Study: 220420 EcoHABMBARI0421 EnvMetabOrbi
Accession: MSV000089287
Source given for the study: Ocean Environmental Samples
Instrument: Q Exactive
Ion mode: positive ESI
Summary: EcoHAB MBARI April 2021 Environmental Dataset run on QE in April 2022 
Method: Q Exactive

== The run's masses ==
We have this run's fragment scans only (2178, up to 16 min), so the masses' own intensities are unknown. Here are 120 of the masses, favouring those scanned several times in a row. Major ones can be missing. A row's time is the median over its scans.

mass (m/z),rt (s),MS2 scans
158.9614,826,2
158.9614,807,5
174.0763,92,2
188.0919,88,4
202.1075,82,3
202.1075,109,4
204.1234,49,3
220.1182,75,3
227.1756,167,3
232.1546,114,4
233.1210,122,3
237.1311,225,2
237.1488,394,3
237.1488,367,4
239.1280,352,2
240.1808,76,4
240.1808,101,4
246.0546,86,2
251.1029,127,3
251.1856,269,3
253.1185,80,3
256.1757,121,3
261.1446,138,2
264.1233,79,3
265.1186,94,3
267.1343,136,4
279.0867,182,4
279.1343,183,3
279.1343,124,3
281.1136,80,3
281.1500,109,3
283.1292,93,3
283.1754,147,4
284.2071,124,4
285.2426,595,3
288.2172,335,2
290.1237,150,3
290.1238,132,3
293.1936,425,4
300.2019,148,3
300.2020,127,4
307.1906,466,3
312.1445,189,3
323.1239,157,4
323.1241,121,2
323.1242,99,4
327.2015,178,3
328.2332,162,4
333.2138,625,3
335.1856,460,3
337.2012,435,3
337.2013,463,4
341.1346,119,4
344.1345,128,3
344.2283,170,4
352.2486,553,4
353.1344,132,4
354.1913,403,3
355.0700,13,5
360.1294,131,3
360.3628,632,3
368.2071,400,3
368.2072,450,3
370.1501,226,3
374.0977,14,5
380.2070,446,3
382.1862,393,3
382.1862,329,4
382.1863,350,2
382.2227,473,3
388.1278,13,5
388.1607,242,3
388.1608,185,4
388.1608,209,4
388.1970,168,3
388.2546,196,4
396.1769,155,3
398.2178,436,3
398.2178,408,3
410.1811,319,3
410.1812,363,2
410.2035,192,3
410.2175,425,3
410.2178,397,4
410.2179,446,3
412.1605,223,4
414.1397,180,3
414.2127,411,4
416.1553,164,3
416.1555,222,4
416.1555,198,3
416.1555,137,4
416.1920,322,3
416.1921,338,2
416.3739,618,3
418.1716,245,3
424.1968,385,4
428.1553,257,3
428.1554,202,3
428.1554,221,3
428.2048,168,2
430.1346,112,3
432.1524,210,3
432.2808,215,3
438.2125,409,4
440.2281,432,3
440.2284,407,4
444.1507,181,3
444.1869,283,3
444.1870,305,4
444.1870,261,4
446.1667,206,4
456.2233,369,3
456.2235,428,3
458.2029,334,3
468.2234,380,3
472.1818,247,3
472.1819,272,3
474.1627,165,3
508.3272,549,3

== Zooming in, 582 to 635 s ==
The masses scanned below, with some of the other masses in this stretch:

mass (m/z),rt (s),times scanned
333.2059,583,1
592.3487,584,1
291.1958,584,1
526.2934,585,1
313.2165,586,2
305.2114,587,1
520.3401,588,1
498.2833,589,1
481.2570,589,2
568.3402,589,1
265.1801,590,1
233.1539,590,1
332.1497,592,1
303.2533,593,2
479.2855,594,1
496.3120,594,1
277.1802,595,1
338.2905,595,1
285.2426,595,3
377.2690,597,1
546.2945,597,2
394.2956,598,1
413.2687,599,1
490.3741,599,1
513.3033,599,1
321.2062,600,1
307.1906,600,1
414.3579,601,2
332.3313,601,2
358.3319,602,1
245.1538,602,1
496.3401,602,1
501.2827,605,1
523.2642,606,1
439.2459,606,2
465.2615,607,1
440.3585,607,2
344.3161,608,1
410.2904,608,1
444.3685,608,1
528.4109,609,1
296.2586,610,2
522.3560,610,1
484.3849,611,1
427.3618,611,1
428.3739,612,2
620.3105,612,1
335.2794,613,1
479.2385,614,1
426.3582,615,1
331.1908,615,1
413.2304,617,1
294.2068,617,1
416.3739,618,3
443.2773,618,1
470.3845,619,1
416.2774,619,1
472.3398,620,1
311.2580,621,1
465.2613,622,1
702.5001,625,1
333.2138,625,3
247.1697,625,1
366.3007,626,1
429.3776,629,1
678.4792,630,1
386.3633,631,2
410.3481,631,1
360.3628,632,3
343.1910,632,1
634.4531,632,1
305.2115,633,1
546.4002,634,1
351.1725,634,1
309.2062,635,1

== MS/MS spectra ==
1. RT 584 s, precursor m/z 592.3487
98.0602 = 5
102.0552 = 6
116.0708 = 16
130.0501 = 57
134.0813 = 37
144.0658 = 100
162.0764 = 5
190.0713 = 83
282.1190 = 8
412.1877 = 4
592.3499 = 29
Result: Precursor ion composition C32H50NO9+; no structure assigned.
Peaks: 592.3499 C32H50NO9+ precursor; 282.1190 C10H20NO8+; 190.0713 C7H12NO5+; 162.0764 C6H12NO4+; 144.0658 C6H10NO3+; 134.0813 C5H12NO3+; 130.0501 C5H8NO3+; 116.0708 C5H10NO2+; 102.0552 C4H8NO2+; 98.0602 C5H8NO+

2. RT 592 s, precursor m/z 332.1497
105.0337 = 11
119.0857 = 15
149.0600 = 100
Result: Diethylene glycol dibenzoate, O=C(OCCOCCOC(=O)c1ccccc1)c1ccccc1; C18H18O5, [M+NH4]+. No standard was run. Estimated probability 0.93. Likely class: Benzene and substituted derivatives.
Peaks: 149.0600 C9H9O2+ (piece *CCOC(=O)c1ccccc1); 119.0857 C9H11+; 105.0337 C7H5O+ benzoyl
Chance of each structure for C18H18O5 [M+NH4]+: 0.93 Diethylene glycol dibenzoate, O=C(OCCOCCOC(=O)c1ccccc1)c1ccccc1; 0.07 other

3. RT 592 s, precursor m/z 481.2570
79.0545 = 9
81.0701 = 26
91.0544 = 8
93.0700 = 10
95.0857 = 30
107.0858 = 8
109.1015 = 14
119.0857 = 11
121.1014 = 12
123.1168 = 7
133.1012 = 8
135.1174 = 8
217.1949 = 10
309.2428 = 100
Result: Likely the lipid LPG 16:2 (C22H41O9P, [M+H]+). Estimated probability 0.89.
Peaks: 309.2428 C19H33O3+; 217.1949 C16H25+; 135.1174 C10H15+; 133.1012 C10H13+; 123.1168 C9H15+; 121.1014 C9H13+; 119.0857 C9H11+; 109.1015 C8H13+; 107.0858 C8H11+; 95.0857 C7H11+; 93.0700 C7H9+; 91.0544 C7H7+; 81.0701 C6H9+; 79.0545 C6H7+

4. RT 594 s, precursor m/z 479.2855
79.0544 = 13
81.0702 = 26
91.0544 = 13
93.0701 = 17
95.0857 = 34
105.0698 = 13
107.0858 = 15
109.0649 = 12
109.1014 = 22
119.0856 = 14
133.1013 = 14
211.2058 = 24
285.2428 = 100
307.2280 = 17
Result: C23H43O10+; most likely C23H42O10 as [M+H]+. No structure assigned. Estimated probability 0.96.
Peaks: 285.2428 C17H33O3+; 211.2058 C14H27O+; 133.1013 C10H13+; 119.0856 C9H11+; 109.1014 C8H13+; 109.0649 C7H9O+; 107.0858 C8H11+; 105.0698 C8H9+; 95.0857 C7H11+; 93.0701 C7H9+; 91.0544 C7H7+; 81.0702 C6H9+; 79.0544 C6H7+

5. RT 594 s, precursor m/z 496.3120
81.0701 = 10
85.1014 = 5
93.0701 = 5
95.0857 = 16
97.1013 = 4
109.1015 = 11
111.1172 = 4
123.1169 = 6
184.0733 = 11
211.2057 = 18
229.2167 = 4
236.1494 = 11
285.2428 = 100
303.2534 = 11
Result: Appears at about the same time as scan 4, and together they fit one molecule, C23H42O10, as [M+H]+ there and [M+NH4]+ here. The ion is then C23H46NO10+.
Peaks: 303.2534 C17H35O4+; 285.2428 C17H33O3+; 236.1494 C10H22NO5+; 229.2167 C14H29O2+; 211.2057 C14H27O+; 123.1169 C9H15+; 111.1172 C8H15+; 109.1015 C8H13+; 97.1013 C7H13+; 95.0857 C7H11+; 93.0701 C7H9+; 85.1014 C6H13+; 81.0701 C6H9+

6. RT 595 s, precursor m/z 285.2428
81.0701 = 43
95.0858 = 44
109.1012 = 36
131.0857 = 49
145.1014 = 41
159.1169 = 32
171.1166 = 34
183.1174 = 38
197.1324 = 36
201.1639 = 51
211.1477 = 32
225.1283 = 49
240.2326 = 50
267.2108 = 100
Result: Composition C17H33O3+; not identified further. This scan alone may not settle the call.

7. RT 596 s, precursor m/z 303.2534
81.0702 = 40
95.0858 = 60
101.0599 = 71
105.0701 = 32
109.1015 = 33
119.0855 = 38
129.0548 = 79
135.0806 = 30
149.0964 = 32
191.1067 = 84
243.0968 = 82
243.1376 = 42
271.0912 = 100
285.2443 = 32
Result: Composition C17H35O4+; not identified further. This scan alone may not settle the call. Estimated probability 0.98.
Peaks: 149.0964 C10H13O+; 135.0806 C9H11O+; 129.0548 C6H9O3+; 119.0855 C9H11+; 109.1015 C8H13+; 105.0701 C8H9+; 101.0599 C5H9O2+; 95.0858 C7H11+; 81.0702 C6H9+

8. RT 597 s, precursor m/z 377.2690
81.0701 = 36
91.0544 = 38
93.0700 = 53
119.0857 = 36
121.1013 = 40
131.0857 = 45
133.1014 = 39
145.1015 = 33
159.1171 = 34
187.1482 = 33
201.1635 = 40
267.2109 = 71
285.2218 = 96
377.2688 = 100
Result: Composition C23H37O4+; not identified further. Estimated probability 0.99.
Peaks: 377.2688 C23H37O4+ precursor; 285.2218 C20H29O+ (C3H8O3 lost); 267.2109 C20H27+; 201.1635 C15H21+; 187.1482 C14H19+; 159.1171 C12H15+; 145.1015 C11H13+; 133.1014 C10H13+; 131.0857 C10H11+; 121.1013 C9H13+; 119.0857 C9H11+; 93.0700 C7H9+; 91.0544 C7H7+; 81.0701 C6H9+

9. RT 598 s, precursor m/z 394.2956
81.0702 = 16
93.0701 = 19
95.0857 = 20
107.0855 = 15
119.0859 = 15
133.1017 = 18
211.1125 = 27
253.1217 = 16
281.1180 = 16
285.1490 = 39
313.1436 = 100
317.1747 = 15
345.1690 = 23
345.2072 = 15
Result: Tentative composition C23H40NO4+. Much of the strong signal is not assigned to this ion.

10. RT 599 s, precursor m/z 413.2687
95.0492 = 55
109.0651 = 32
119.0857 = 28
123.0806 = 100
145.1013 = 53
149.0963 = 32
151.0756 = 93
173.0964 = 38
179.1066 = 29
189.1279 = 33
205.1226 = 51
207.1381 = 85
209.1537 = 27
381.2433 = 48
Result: Composition C26H37O4+; not identified further. Estimated probability 0.98.
Peaks: 381.2433 C25H33O3+ (CH4O lost); 209.1537 C13H21O2+; 207.1381 C13H19O2+; 205.1226 C13H17O2+; 189.1279 C13H17O+; 179.1066 C11H15O2+; 173.0964 C12H13O+; 151.0756 C9H11O2+; 149.0963 C10H13O+; 145.1013 C11H13+; 123.0806 C8H11O+; 119.0857 C9H11+; 109.0651 C7H9O+; 95.0492 C6H7O+

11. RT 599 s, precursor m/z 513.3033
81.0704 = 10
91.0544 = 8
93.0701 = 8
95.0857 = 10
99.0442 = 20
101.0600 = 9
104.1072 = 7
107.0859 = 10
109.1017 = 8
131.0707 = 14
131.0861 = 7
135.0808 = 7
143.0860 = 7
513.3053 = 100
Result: Small ions: 143.0860 C11H11+, 135.0808 C9H11O+, 131.0861 C10H11+, 131.0707 C6H11O3+, 109.1017 C8H13+, 107.0859 C8H11+, 104.1072 C5H14NO+, 101.0600 C5H9O2+, 99.0442 C5H7O2+, 95.0857 C7H11+, 93.0701 C7H9+, 91.0544 C7H7+, 81.0704 C6H9+. Often a marker: 104.1072 (choline), 91.0544 (benzyl or tropylium); isomers are possible. No confident formula. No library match.

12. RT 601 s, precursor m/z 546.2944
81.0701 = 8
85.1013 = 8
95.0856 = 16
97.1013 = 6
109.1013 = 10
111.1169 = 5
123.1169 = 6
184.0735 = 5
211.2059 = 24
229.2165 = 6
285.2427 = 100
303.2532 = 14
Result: Tentatively the lipid SQMG 14:0 (C23H44O11S, [M+NH4]+). Estimated probability 0.67.
Peaks: 303.2532 C17H35O4+; 285.2427 C17H33O3+; 229.2165 C14H29O2+; 211.2059 C14H27O+; 123.1169 C9H15+; 111.1169 C8H15+; 109.1013 C8H13+; 97.1013 C7H13+; 95.0856 C7H11+; 85.1013 C6H13+; 81.0701 C6H9+

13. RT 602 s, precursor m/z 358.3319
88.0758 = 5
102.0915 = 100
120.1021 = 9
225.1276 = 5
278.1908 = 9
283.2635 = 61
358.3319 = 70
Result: Composition C21H44NO3+; not identified further. Estimated probability 1.00.
Peaks: 358.3319 C21H44NO3+ precursor; 283.2635 C18H35O2+ (C3H9NO lost)

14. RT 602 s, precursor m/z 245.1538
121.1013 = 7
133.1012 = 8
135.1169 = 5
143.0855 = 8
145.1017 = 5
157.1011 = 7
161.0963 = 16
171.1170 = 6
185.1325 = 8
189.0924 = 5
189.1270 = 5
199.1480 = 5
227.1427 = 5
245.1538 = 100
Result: Composition C16H21O2+; not identified further. Estimated probability 1.00.
Peaks: 245.1538 C16H21O2+ precursor; 227.1427 C16H19O+ (H2O lost); 199.1480 C15H19+ (CH2O2 lost); 189.1270 C13H17O+ (C3H4O lost); 185.1325 C14H17+ (C2H4O2 lost); 171.1170 C13H15+ (C3H6O2 lost); 161.0963 C11H13O+ (C5H8O lost); 157.1011 C12H13+ (C4H8O2 lost); 145.1017 C11H13+; 143.0855 C11H11+; 135.1169 C10H15+; 133.1012 C10H13+; 121.1013 C9H13+

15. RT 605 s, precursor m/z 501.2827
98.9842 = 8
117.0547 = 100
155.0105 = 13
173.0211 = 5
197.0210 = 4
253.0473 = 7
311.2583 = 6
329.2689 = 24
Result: Tentatively the lipid LPG 16:0;O (C22H45O10P, [M+H]+). Estimated probability 0.63.
Peaks: 329.2689 C19H37O4+; 311.2583 C19H35O3+; 253.0473 C8H14O7P+; 197.0210 C5H10O6P+; 173.0211 C3H10O6P+; 155.0105 C3H8O5P+; 117.0547 C5H9O3+; 98.9842 H4O4P+

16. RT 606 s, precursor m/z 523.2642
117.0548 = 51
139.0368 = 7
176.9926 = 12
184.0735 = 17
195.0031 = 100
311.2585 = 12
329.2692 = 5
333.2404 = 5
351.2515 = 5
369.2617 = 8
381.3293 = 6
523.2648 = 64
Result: Elutes with scan 15, and the two masses fit one molecule, C22H45O10P, as [M+H]+ there and [M+Na]+ here. The ion is then C22H45NaO10P+.
Peaks: 523.2648 C22H45NaO10P+ precursor; 369.2617 C19H38NaO5+; 351.2515 C19H36NaO4+; 329.2692 C19H37O4+; 311.2585 C19H35O3+; 195.0031 C3H9NaO6P+; 176.9926 C3H7NaO5P+; 139.0368 C5H8NaO3+; 117.0548 C5H9O3+

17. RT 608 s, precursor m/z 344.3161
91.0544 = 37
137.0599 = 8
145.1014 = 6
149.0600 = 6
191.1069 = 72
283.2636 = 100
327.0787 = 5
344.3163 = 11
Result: Tentative composition C20H42NO3+. Estimated probability 0.79.
Peaks: 344.3163 C20H42NO3+ precursor; 283.2636 C18H35O2+ (C2H7NO lost); 145.1014 C11H13+; 91.0544 C7H7+

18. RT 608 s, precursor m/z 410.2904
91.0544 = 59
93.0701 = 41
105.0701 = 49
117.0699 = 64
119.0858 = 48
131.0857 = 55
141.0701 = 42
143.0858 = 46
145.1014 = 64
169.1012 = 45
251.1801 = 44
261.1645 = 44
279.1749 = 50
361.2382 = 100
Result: C23H40NO5+; most likely C23H36O5 as [M+NH4]+. No structure assigned. Estimated probability 0.88.
Peaks: 361.2382 C22H33O4+; 279.1749 C20H23O+; 169.1012 C13H13+; 145.1014 C11H13+; 143.0858 C11H11+; 141.0701 C11H9+; 131.0857 C10H11+; 119.0858 C9H11+; 117.0699 C9H9+; 105.0701 C8H9+; 93.0701 C7H9+; 91.0544 C7H7+

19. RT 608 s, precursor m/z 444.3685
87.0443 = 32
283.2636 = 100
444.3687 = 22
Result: Composition C25H50NO5+; not identified further. Estimated probability 0.97.
Peaks: 444.3687 C25H50NO5+ precursor; 283.2636 C18H35O2+; 87.0443 C4H7O2+

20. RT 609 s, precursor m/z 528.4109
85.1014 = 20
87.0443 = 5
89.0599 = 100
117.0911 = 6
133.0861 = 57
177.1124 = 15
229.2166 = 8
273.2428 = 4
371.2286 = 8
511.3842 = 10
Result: C26H58NO9+; most likely C26H54O9 as [M+NH4]+. No structure assigned. Estimated probability 1.00. Likely class: Organooxygen compounds.
Peaks: 511.3842 C26H55O9+ (NH3 lost); 371.2286 C16H35O9+; 273.2428 C16H33O3+; 229.2166 C14H29O2+; 177.1124 C8H17O4+; 133.0861 C6H13O3+; 117.0911 C6H13O2+; 89.0599 C4H9O2+; 87.0443 C4H7O2+; 85.1014 C6H13+
Chance of each structure for C26H54O9 [M+NH4]+: 0.46 CCCCCCCCCCOCCOCCOCCOCCOCCOCCOCCOCCO; 0.05 CC(C)CCCCCCCOCCOCCOCCOCCOCCOCCOCCOCCO; 0.49 other

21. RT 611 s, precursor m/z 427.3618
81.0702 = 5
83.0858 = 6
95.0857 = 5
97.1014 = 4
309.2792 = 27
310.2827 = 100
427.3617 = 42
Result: Composition C25H48NO4+; not identified further. What was isolated is the M+1 isotope of that ion.

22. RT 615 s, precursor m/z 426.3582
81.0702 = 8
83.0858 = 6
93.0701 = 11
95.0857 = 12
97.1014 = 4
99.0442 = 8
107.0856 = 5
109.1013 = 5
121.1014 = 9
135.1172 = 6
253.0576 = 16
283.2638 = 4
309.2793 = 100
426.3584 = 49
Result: Composition C25H48NO4+; not identified further. Estimated probability 0.99.
Peaks: 426.3584 C25H48NO4+ precursor; 309.2793 C20H37O2+; 283.2638 C18H35O2+; 135.1172 C10H15+; 121.1014 C9H13+; 109.1013 C8H13+; 107.0856 C8H11+; 99.0442 C5H7O2+; 97.1014 C7H13+; 95.0857 C7H11+; 93.0701 C7H9+; 83.0858 C6H11+; 81.0702 C6H9+

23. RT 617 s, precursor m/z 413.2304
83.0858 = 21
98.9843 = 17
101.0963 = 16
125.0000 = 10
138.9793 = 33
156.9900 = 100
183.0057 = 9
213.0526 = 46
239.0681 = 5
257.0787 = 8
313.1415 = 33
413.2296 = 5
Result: C18H38O8P+; most likely C18H37O8P as [M+H]+. No structure assigned. Estimated probability 0.95.
Peaks: 413.2296 C18H38O8P+ precursor; 313.1415 C12H26O7P+; 257.0787 C8H18O7P+; 239.0681 C8H16O6P+; 213.0526 C6H14O6P+; 183.0057 C4H8O6P+; 156.9900 C2H6O6P+; 138.9793 C2H4O5P+; 125.0000 C2H6O4P+; 101.0963 C6H13O+; 98.9843 H4O4P+; 83.0858 C6H11+
Chance of each structure for C18H37O8P [M+H]+: 0.17 CCCCOCCOP(=O)(OCCOCCCC)OCC(=O)OCCCC (in silico); 0.83 other

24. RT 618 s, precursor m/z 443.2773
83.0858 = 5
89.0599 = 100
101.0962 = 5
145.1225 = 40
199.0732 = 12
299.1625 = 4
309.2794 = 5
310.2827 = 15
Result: C20H44O8P+; most likely C20H43O8P as [M+H]+. No structure assigned. Estimated probability 0.97. Likely class: Organic phosphoric acids and derivatives.
Peaks: 299.1625 C12H28O6P+; 199.0732 C6H16O5P+; 145.1225 C8H17O2+; 101.0962 C6H13O+; 89.0599 C4H9O2+; 83.0858 C6H11+
Chance of each structure for C20H43O8P [M+H]+: 0.09 CCCCOCCOCCOP(=O)(OCCOCCCC)OCCOCCCC (in silico); 0.08 CCCCOCCOCCOP(=O)(OCCCC)OCCOCCOCCCC (in silico); 0.83 other

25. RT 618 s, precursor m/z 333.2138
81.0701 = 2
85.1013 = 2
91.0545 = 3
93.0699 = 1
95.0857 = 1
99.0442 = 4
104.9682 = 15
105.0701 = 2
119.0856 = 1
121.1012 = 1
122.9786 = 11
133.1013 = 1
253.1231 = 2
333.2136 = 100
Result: Small ions: 133.1013 C10H13+, 121.1012 C9H13+, 119.0856 C9H11+, 105.0701 C8H9+, 99.0442 C5H7O2+, 95.0857 C7H11+, 93.0699 C7H9+, 91.0545 C7H7+, 85.1013 C6H13+, 81.0701 C6H9+. Often a marker: 91.0545 (benzyl or tropylium); isomers are possible. No confident formula. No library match.

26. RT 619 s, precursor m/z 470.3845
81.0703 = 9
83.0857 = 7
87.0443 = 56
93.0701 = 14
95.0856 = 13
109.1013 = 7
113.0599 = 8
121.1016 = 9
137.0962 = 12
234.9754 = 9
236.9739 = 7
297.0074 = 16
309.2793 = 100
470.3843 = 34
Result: Composition C27H52NO5+; not identified further. Estimated probability 0.97.
Peaks: 470.3843 C27H52NO5+ precursor; 309.2793 C20H37O2+; 137.0962 C9H13O+; 121.1016 C9H13+; 113.0599 C6H9O2+; 109.1013 C8H13+; 95.0856 C7H11+; 93.0701 C7H9+; 87.0443 C4H7O2+; 83.0857 C6H11+; 81.0703 C6H9+

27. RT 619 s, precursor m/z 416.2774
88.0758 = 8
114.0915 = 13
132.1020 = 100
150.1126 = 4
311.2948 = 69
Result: Tentative composition C23H39NNaO4+. Another ion of the same compound would help confirm this. Estimated probability 0.75.
Peaks: 311.2948 C20H39O2+; 150.1126 C6H16NO3+; 132.1020 C6H14NO2+; 114.0915 C6H12NO+; 88.0758 C4H10NO+

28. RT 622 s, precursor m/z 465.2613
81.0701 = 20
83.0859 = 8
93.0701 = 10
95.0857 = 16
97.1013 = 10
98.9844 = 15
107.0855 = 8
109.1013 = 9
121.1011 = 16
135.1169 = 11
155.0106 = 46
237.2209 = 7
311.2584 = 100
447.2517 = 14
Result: Tentative composition C22H42O8P+. Estimated probability 0.81.
Peaks: 447.2517 C22H40O7P+ (H2O lost); 311.2584 C19H35O3+; 237.2209 C16H29O+; 155.0106 C3H8O5P+; 135.1169 C10H15+; 121.1011 C9H13+; 109.1013 C8H13+; 107.0855 C8H11+; 98.9844 H4O4P+; 97.1013 C7H13+; 95.0857 C7H11+; 93.0701 C7H9+; 83.0859 C6H11+; 81.0701 C6H9+

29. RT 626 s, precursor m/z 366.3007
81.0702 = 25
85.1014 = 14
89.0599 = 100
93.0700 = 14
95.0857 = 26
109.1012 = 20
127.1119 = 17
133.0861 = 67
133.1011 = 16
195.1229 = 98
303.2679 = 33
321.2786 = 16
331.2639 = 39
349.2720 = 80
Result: Composition C22H40NO3+; not identified further. Estimated probability 1.00.
Peaks: 331.2639 C22H35O2+ (H2O + NH3 lost); 321.2786 C21H37O2+ (CH3NO lost); 303.2679 C21H35O+ (CH5NO2 lost); 133.1011 C10H13+; 127.1119 C8H15O+; 109.1012 C8H13+; 95.0857 C7H11+; 93.0700 C7H9+; 85.1014 C6H13+; 81.0702 C6H9+

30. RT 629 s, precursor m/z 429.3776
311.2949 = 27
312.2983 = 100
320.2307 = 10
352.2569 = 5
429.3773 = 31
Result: Tentative composition C25H50NO4+. What was isolated is the M+1 isotope of that ion.

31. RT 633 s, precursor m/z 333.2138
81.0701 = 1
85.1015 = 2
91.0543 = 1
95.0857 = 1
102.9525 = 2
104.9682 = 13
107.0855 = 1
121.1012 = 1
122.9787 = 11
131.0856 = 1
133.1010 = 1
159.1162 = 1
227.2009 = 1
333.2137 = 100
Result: Small ions: 133.1010 C10H13+, 131.0856 C10H11+, 121.1012 C9H13+, 107.0855 C8H11+, 95.0857 C7H11+, 91.0543 C7H7+, 85.1015 C6H13+, 81.0701 C6H9+. No confident formula. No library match.

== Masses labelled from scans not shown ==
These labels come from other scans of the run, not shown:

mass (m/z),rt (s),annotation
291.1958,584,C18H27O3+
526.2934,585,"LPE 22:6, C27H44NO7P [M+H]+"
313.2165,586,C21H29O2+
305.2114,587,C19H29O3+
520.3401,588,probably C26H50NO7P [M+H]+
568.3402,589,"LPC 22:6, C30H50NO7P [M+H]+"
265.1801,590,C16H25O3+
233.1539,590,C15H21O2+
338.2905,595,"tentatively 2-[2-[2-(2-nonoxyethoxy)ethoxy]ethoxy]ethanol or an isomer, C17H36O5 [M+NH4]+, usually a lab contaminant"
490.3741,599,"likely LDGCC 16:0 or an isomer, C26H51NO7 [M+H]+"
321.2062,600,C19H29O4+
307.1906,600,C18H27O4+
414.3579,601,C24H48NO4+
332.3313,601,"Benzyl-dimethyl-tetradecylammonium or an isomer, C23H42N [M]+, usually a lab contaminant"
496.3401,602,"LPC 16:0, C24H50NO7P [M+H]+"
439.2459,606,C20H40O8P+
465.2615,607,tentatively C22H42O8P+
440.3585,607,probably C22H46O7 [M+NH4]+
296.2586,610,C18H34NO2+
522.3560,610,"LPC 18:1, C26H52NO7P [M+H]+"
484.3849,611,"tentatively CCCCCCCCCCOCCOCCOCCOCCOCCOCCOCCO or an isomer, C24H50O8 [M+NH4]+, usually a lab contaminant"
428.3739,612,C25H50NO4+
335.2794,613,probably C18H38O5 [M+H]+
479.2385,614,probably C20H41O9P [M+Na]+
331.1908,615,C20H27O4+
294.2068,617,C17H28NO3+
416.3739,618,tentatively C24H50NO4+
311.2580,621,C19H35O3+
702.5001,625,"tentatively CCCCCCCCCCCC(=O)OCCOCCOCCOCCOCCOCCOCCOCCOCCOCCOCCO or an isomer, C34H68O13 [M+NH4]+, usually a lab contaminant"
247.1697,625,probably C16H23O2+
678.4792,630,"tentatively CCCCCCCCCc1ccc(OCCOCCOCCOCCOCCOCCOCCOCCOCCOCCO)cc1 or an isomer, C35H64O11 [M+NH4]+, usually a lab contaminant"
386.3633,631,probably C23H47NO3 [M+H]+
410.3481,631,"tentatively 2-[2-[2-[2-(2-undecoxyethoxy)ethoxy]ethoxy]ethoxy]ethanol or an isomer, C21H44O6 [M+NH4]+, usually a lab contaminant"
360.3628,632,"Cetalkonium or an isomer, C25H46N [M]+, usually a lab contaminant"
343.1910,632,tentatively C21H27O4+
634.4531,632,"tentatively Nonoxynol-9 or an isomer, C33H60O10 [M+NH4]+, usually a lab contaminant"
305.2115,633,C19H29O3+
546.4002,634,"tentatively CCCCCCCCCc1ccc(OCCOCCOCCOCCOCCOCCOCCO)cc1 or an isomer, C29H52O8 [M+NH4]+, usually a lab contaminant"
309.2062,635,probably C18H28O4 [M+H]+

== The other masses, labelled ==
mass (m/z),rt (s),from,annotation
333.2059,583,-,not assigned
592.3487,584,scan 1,C32H50NO9+
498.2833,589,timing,probably [M+NH4]+ of the molecule that gives 481.2570 (likely LPG 16:2)
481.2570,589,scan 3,"likely LPG 16:2, C22H41O9P [M+H]+"
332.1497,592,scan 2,"Diethylene glycol dibenzoate, C18H18O5 [M+NH4]+, usually a lab contaminant"
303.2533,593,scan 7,probably C17H35O4+
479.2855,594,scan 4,probably C23H42O10 [M+H]+
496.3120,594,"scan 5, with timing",probably [M+NH4]+ of the molecule that gives 479.2855 (C23H42O10)
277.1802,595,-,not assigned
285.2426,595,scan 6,probably C17H33O3+
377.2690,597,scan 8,C23H37O4+
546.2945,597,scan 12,"tentatively SQMG 14:0, C23H44O11S [M+NH4]+"
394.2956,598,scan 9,tentatively C23H40NO4+ (the spectrum may be mixed)
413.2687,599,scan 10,C26H37O4+
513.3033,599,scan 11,not assigned
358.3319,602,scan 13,C21H44NO3+
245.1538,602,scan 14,C16H21O2+
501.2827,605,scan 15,"tentatively LPG 16:0;O, C22H45O10P [M+H]+"
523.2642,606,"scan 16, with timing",probably [M+Na]+ of the molecule that gives 501.2827 (tentatively LPG 16:0;O)
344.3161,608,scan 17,tentatively C20H42NO3+
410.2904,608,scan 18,probably C23H36O5 [M+NH4]+
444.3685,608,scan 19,C25H50NO5+
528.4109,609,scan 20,probably C26H54O9 [M+NH4]+
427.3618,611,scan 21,perhaps an isotope peak of C25H48NO4+
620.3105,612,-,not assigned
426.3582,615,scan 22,C25H48NO4+
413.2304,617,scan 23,probably C18H37O8P [M+H]+
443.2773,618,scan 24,probably C20H43O8P [M+H]+
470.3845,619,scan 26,C27H52NO5+
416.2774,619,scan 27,tentatively C23H39NNaO4+
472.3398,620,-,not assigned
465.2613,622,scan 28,tentatively C22H42O8P+
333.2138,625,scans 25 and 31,not assigned
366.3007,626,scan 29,C22H40NO3+
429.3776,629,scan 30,perhaps an isotope peak of C25H50NO4+
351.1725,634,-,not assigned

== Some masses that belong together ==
- At 589 s, 2 masses probably come from one molecule, likely LPG 16:2 (C22H41O9P): 481.2570 [M+H]+ and 498.2833 [M+NH4]+.
- At 594 s, 2 masses probably come from one molecule, C23H42O10: 479.2855 [M+H]+ and 496.3120 [M+NH4]+.
- At 605 s, 2 masses probably come from one molecule, tentatively LPG 16:0;O (C22H45O10P): 501.2827 [M+H]+ and 523.2642 [M+Na]+.